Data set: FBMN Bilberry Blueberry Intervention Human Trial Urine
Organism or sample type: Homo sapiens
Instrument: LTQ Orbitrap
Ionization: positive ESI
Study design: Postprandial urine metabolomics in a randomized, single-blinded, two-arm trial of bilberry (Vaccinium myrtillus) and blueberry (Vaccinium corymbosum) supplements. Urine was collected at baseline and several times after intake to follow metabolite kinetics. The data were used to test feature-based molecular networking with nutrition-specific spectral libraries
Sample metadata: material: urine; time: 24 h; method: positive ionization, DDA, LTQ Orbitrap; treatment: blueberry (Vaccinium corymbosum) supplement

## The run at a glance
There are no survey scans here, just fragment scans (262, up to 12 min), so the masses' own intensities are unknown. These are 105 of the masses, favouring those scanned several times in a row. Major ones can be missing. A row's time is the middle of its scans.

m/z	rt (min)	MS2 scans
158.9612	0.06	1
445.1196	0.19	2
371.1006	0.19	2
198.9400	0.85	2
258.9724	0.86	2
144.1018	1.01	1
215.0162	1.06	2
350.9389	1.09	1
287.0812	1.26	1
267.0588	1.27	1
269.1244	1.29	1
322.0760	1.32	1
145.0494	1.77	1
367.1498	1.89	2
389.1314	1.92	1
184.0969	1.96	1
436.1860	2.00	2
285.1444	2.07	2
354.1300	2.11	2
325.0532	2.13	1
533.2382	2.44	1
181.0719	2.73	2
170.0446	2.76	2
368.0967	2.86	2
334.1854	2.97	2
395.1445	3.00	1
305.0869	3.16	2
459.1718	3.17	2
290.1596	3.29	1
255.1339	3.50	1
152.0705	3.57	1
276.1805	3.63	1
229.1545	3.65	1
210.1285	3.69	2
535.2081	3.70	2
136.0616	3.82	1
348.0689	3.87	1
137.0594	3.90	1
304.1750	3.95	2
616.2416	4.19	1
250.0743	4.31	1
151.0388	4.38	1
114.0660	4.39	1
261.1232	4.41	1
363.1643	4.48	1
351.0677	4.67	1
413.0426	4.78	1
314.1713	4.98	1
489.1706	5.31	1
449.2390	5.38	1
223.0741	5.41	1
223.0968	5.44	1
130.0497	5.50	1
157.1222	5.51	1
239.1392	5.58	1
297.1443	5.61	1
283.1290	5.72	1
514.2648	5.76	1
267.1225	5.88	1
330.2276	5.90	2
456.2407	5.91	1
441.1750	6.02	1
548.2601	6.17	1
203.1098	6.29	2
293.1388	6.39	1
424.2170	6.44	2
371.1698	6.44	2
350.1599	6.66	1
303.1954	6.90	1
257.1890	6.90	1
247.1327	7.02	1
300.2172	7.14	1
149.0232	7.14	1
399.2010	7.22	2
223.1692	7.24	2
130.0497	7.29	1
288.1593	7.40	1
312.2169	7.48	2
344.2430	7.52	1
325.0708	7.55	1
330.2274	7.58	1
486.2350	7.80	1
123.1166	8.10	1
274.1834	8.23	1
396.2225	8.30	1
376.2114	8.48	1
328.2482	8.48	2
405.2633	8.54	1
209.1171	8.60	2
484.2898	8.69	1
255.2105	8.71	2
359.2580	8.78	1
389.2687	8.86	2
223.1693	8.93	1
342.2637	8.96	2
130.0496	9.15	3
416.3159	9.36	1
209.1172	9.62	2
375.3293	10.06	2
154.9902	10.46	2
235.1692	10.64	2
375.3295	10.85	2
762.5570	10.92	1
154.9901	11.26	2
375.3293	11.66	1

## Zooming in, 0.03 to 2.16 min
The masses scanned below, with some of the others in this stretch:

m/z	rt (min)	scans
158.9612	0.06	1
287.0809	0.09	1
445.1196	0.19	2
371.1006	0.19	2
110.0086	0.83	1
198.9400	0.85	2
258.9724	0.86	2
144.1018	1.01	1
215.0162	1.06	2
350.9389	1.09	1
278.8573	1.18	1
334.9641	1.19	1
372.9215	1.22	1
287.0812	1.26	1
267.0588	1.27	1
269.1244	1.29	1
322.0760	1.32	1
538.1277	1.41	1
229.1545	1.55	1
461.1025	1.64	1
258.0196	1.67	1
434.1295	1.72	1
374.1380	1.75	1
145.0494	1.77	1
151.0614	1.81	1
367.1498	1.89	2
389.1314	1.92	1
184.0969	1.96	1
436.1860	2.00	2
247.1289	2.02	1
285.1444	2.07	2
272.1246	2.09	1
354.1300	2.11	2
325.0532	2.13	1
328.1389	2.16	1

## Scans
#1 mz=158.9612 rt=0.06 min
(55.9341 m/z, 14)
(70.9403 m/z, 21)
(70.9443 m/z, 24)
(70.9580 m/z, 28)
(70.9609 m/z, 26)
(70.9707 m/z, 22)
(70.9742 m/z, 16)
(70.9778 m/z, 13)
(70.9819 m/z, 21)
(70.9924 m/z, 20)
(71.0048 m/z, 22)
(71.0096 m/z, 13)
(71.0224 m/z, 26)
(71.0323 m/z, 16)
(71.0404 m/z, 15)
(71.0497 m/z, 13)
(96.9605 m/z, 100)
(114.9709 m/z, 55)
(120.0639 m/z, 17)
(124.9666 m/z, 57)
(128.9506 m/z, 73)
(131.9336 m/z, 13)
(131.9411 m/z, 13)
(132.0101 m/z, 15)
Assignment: Likely inorganic or metal-containing ion.

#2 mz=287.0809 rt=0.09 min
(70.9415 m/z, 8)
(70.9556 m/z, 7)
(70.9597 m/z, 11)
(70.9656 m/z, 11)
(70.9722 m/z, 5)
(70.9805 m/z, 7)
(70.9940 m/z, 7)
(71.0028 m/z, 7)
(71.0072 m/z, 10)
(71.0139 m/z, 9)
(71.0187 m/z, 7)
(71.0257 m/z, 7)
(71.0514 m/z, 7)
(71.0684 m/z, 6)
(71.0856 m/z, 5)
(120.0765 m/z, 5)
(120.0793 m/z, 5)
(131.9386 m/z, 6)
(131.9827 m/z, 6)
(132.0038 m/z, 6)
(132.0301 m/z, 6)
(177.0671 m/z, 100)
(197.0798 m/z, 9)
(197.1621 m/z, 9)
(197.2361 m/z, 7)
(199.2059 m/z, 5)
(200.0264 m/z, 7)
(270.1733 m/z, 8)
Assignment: Tentative composition C9H21O6P2+. This scan alone may not settle the call.
Fragment ions: 71.0856 C5H11+; 177.0671 C7H14O3P+
Chance of each structure for C9H20O6P2 [M+H]+: CCC1(COP(C)(=O)OC)COP(C)(=O)OC1 24%; none of these 76%

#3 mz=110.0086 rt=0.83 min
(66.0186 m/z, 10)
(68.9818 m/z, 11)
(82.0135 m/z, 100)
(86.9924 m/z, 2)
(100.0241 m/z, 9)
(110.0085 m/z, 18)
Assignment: Reads as magnesium adduct ion (MgC3H4NO2+).

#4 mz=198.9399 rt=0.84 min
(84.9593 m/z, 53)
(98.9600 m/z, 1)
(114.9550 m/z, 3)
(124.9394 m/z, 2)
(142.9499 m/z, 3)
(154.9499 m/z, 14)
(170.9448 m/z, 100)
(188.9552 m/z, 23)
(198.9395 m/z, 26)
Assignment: Likely inorganic or metal-containing ion.

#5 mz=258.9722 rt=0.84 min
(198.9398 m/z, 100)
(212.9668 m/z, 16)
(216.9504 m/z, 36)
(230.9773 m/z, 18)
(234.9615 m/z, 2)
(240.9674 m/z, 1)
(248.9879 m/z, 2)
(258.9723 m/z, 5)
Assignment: Likely inorganic or metal-containing ion.

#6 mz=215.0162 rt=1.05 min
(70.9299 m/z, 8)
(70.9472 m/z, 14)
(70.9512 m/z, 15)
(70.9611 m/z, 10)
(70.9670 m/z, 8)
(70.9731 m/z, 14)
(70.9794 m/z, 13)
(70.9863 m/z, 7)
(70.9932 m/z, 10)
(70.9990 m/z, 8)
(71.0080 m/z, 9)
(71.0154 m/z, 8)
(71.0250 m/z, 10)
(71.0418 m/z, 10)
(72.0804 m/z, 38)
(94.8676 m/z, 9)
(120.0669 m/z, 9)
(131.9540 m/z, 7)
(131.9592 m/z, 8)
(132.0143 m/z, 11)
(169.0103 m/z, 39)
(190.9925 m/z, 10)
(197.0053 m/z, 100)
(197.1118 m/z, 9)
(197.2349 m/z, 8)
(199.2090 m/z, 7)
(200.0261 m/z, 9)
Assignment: Tentatively Citric acid, O=C(O)CC(O)(CC(=O)O)C(=O)O (C6H8O7, [M+Na]+).
Fragment ions: 169.0103 C5H6NaO5+; 197.0053 C6H6NaO6+
Chance of each structure for C6H8O7 [M+Na]+: Citric acid, O=C(O)CC(O)(CC(=O)O)C(=O)O 57%; none of these 43%

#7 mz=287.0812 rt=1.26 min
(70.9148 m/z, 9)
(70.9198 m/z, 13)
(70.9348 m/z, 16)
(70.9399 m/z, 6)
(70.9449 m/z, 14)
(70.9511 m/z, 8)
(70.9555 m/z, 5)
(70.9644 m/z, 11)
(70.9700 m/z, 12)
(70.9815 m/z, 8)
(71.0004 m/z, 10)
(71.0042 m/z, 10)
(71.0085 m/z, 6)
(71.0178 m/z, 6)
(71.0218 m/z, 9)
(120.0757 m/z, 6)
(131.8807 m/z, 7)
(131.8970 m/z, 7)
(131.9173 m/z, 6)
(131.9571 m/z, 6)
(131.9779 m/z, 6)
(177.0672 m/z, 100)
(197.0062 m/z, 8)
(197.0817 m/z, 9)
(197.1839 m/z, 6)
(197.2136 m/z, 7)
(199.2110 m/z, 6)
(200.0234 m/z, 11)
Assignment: Tentative composition C9H21O6P2+. This scan alone may not settle the call.
Fragment ions: 177.0672 C7H14O3P+
Chance of each structure for C9H20O6P2 [M+H]+: CCC1(COP(C)(=O)OC)COP(C)(=O)OC1 29%; none of these 71%

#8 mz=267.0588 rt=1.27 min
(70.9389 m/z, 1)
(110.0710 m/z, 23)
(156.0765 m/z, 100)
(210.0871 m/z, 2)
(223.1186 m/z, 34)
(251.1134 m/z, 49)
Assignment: Composition C9H12N2NaO6+; not identified further. Another ion of the same compound would help confirm this. Some main peaks are unassigned, so the spectrum may be mixed.

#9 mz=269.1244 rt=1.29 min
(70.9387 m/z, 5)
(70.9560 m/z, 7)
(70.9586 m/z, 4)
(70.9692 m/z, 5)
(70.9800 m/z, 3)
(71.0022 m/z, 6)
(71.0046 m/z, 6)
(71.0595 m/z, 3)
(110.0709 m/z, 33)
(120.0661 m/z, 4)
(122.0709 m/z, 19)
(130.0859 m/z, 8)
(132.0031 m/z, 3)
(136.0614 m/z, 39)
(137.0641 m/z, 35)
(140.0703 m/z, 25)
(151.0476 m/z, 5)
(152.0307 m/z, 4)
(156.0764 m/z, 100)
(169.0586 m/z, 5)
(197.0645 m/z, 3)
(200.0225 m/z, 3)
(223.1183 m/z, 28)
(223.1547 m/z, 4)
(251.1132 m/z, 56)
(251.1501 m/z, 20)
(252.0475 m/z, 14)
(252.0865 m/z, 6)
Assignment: Tentatively N-Acetyl-L-carnosine, CC(=O)NCCC(=O)NC(Cc1cnc[nH]1)C(=O)O or a related isomer (C11H16N4O4, [M+H]+). Class: Carboxylic acids and derivatives.
Fragment ions: 110.0709 C5H8N3+; 120.0661 C4H10NO3+; 122.0709 C6H8N3+; 130.0859 C6H12NO2+; 140.0703 C7H10NO2+; 156.0764 C6H10N3O2+; 223.1183 C10H15N4O2+; 251.1132 C11H15N4O3+
Chance of each structure for C11H16N4O4 [M+H]+: N-Acetyl-L-carnosine, CC(=O)NCCC(=O)NC(Cc1cnc[nH]1)C(=O)O 12%; Hydroxyprolyl-Histidine, O=C(O)C(Cc1cnc[nH]1)NC(=O)C1CC(O)CN1 9%; none of these 79%

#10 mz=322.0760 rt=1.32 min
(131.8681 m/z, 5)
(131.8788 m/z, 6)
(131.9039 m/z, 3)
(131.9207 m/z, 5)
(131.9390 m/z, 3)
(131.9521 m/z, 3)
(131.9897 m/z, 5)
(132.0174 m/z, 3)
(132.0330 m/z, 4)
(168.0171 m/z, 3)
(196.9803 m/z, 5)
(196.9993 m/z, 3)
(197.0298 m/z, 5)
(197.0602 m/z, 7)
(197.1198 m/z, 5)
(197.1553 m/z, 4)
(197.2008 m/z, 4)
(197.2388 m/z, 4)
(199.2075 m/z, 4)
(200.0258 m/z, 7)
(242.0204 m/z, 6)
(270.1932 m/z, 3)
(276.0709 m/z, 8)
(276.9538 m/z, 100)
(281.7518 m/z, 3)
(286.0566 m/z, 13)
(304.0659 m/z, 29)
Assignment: Composition C11H16NO10+; not identified further. This scan alone may not settle the call. Some main peaks are unassigned, so the spectrum may be mixed.

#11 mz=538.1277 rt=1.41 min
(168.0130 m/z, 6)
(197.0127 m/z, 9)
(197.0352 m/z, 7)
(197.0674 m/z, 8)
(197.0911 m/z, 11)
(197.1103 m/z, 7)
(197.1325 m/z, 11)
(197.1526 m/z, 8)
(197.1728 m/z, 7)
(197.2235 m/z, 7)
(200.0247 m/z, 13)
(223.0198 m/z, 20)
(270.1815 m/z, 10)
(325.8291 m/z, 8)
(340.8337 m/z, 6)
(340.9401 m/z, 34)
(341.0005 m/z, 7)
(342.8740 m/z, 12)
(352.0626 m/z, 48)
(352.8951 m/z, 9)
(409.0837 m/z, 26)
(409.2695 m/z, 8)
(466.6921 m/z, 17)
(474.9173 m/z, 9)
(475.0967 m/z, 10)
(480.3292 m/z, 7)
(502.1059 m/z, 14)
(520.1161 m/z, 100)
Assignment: Mass differences fit H2O to 520.1161, 2 H2O to 502.1059, C5H7NO3 to 409.0837.

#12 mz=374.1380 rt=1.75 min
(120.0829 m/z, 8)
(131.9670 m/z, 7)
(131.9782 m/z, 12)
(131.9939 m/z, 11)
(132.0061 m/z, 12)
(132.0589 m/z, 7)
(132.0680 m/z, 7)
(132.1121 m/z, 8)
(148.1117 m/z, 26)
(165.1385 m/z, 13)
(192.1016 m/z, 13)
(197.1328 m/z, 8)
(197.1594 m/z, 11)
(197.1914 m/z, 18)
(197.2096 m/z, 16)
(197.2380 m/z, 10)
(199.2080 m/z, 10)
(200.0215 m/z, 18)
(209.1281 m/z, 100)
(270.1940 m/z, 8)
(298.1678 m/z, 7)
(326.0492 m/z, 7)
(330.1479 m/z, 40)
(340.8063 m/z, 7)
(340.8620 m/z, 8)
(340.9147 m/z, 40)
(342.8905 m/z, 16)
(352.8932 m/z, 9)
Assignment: Mass differences fit CO2 to 330.1479.

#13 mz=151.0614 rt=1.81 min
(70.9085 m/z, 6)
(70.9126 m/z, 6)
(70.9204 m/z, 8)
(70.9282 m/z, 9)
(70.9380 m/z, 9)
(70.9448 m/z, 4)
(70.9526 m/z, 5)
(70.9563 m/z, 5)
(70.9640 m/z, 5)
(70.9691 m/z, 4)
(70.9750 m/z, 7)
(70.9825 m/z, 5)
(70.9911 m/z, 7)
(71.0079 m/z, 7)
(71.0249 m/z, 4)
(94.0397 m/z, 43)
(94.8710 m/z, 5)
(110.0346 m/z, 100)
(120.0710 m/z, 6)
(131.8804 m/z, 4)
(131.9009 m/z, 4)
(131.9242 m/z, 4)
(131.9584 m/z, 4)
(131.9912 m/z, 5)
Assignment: Composition C6H7N4O+; not identified further. This scan alone may not settle the call.
Fragment ions: 94.0397 C4H4N3+; 110.0346 C4H4N3O+

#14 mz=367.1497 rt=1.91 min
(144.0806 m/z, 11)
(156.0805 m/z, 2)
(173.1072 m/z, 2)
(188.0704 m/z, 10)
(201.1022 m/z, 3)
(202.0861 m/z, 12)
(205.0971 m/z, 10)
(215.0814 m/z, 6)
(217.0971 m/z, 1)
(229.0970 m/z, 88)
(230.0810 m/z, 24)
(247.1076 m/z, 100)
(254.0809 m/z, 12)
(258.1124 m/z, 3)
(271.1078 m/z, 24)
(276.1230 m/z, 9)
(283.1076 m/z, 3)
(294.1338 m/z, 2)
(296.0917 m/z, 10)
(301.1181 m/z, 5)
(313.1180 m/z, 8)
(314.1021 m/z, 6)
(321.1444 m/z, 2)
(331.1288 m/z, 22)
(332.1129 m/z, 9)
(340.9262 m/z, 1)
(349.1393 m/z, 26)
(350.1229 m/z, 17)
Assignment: C17H22N2O7, [M+H]+: Tryptophan 2-C-mannoside or an isomer (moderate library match). NC(Cc1c(C2OC(CO)C(O)C(O)C2O)[nH]c2ccccc12)C(=O)O.
Fragment ions: 144.0806 C10H10N+; 205.0971 C11H13N2O2+; 229.0970 C13H13N2O2+; 230.0810 C13H12NO3+; 247.1076 C13H15N2O3+; 331.1288 C17H19N2O5+; 332.1129 C17H18NO6+; 349.1393 C17H21N2O6+; 350.1229 C17H20NO7+

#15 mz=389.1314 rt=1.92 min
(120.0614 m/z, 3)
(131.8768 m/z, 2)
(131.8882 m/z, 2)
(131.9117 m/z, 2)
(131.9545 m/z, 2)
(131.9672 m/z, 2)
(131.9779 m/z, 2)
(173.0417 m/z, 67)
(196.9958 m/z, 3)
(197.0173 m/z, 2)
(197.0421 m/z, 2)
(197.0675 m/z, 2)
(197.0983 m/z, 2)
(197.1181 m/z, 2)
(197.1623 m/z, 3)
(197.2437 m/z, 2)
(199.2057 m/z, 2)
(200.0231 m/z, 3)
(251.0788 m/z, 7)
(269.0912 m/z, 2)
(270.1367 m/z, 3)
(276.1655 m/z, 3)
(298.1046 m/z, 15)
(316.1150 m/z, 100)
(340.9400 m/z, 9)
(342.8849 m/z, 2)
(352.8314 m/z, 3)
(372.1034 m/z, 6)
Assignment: Elutes with scan 14, and the two masses fit one molecule, C17H22N2O7, as [M+H]+ there and [M+Na]+ here. Tentatively Tryptophan 2-C-mannoside, NC(Cc1c(C2OC(CO)C(O)C(O)C2O)[nH]c2ccccc12)C(=O)O (C17H22N2O7, [M+Na]+). Another ion of the same compound would help confirm this.
Fragment ions: 173.0417 C5H10NaO5+; 251.0788 C13H12N2NaO2+; 298.1046 C15H17NNaO4+; 316.1150 C15H19NNaO5+; 372.1034 C17H19NNaO7+

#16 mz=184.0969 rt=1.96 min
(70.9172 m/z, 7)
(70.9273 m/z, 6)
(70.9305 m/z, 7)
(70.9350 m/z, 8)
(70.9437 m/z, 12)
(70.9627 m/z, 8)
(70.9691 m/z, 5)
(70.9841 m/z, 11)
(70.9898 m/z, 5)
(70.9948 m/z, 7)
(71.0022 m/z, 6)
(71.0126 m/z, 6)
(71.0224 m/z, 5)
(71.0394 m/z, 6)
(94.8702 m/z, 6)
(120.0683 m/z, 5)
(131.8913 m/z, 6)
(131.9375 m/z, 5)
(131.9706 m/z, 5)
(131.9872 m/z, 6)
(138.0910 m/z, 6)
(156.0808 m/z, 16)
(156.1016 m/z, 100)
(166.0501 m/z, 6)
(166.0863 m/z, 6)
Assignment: Ion C9H14NO3+, likely [M+H]+ of C9H13NO3; structure open.
Fragment ions: 71.0126 C3H3O2+; 138.0910 C8H12NO+; 156.1016 C8H14NO2+; 166.0863 C9H12NO2+

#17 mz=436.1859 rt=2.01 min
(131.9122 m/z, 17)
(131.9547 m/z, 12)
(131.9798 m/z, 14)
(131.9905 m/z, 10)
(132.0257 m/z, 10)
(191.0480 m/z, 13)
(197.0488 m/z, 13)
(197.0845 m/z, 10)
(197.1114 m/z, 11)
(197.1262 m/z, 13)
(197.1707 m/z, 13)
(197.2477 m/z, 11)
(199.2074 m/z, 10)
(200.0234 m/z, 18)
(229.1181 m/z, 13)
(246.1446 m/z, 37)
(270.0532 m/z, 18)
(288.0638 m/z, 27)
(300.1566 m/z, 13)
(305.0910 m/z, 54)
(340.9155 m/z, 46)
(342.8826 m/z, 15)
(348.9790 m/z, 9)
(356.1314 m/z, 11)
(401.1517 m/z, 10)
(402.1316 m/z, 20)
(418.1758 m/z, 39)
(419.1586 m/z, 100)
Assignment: Tentative composition C24H26N3O5+.
Fragment ions: 131.9798 C2N2O5+•; 229.1181 C10H17N2O4+; 288.0638 C18H10NO3+; 305.0910 C18H13N2O3+; 418.1758 C24H24N3O4+; 419.1586 C24H23N2O5+

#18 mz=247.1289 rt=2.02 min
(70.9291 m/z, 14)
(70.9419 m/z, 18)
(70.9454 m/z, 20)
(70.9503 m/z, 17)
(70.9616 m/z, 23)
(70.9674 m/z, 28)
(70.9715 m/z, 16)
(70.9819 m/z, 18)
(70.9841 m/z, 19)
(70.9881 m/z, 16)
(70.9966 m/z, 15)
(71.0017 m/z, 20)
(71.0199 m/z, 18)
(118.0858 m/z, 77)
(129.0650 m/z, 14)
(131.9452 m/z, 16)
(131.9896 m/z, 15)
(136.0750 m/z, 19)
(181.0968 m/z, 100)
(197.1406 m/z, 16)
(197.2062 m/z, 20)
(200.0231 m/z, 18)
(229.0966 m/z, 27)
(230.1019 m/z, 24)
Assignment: Tentative composition C10H19N2O5+. Some main peaks are unassigned, so the spectrum may be mixed.

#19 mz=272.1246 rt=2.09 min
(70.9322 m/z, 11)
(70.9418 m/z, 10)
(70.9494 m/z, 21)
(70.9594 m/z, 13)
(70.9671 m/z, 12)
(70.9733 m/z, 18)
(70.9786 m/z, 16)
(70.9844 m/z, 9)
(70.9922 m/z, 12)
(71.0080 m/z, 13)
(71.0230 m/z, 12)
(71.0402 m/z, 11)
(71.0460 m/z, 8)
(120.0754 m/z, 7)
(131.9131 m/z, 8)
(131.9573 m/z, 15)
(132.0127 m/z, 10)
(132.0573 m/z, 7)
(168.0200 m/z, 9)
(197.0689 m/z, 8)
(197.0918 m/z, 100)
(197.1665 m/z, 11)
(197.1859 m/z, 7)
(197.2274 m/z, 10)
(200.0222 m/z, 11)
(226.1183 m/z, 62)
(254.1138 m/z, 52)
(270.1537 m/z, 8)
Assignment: Ion C11H18N3O5+, likely [M+H]+ of C11H17N3O5; structure open. This scan alone may not settle the call.
Fragment ions: 71.0230 C2H3N2O+; 197.0918 C9H13N2O3+; 226.1183 C10H16N3O3+; 254.1138 C11H16N3O4+

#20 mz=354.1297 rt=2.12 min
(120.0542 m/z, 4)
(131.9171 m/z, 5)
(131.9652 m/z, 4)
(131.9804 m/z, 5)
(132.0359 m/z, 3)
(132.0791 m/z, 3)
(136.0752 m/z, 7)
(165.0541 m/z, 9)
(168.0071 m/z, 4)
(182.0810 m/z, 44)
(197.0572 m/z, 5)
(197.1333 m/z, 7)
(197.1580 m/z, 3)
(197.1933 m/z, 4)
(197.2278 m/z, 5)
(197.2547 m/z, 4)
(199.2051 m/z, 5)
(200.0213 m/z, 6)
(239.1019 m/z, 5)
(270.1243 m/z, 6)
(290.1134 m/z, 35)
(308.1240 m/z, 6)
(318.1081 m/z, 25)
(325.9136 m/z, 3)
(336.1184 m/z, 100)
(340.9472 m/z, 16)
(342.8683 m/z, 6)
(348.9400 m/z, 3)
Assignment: Tentatively Asp-Gly-Tyr, NC(CC(=O)O)C(=O)NCC(=O)NC(Cc1ccc(O)cc1)C(=O)O or a related isomer (C15H19N3O7, [M+H]+).
Fragment ions: 136.0752 C8H10NO+; 165.0541 C9H9O3+; 182.0810 C9H12NO3+; 239.1019 C11H15N2O4+; 290.1134 C14H16N3O4+; 308.1240 C14H18N3O5+; 318.1081 C15H16N3O5+; 336.1184 C15H18N3O6+

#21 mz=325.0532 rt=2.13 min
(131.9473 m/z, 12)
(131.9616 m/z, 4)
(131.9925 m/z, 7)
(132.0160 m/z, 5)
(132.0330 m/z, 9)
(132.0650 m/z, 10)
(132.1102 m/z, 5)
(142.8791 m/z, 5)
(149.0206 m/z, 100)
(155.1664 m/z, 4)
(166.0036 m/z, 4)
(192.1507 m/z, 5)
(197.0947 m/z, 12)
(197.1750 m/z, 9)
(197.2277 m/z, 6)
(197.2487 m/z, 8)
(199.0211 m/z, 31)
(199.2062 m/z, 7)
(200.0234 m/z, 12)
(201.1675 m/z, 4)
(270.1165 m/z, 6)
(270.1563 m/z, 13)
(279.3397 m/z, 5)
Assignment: Tentative composition C12H14NaO9+. This scan alone may not settle the call.
Fragment ions: 149.0206 C6H6NaO3+; 199.0211 C6H8NaO6+

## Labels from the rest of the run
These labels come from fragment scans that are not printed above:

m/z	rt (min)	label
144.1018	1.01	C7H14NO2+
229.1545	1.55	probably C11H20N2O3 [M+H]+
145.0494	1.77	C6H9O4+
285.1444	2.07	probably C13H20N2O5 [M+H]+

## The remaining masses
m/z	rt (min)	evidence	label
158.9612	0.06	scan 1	probably an inorganic or metal-containing ion
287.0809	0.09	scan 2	tentatively C9H21O6P2+
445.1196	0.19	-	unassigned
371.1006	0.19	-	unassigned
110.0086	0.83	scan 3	probably a magnesium adduct ion
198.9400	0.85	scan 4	probably an inorganic or metal-containing ion
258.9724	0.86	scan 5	probably an inorganic or metal-containing ion
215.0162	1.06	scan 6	tentatively Citric acid, C6H8O7 [M+Na]+
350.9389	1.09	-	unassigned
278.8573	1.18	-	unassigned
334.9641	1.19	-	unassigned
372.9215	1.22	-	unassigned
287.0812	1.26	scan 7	tentatively C9H21O6P2+
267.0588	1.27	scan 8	probably C9H12N2NaO6+ (the spectrum may be mixed)
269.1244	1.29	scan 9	tentatively N-Acetyl-L-carnosine or an isomer, C11H16N4O4 [M+H]+
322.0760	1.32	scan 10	probably C11H16NO10+ (the spectrum may be mixed)
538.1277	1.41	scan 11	unassigned
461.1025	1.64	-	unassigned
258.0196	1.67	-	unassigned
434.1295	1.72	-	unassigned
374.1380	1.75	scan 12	unassigned
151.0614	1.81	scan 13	probably C6H7N4O+
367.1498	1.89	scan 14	tentatively Tryptophan 2-C-mannoside or an isomer, C17H22N2O7 [M+H]+
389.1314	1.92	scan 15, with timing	probably [M+Na]+ of the molecule that gives 367.1498 (tentatively Tryptophan 2-C-mannoside or an isomer)
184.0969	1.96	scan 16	probably C9H13NO3 [M+H]+
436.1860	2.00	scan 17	tentatively C24H26N3O5+
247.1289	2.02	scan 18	tentatively C10H19N2O5+ (the spectrum may be mixed)
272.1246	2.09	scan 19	probably C11H17N3O5 [M+H]+
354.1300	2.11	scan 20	tentatively Asp-Gly-Tyr or an isomer, C15H19N3O7 [M+H]+
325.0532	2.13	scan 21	tentatively C12H14NaO9+
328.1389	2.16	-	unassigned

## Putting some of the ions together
- At 1.89 min, 2 masses probably come from one molecule, tentatively Tryptophan 2-C-mannoside or an isomer (C17H22N2O7): 367.1498 [M+H]+ and 389.1314 [M+Na]+.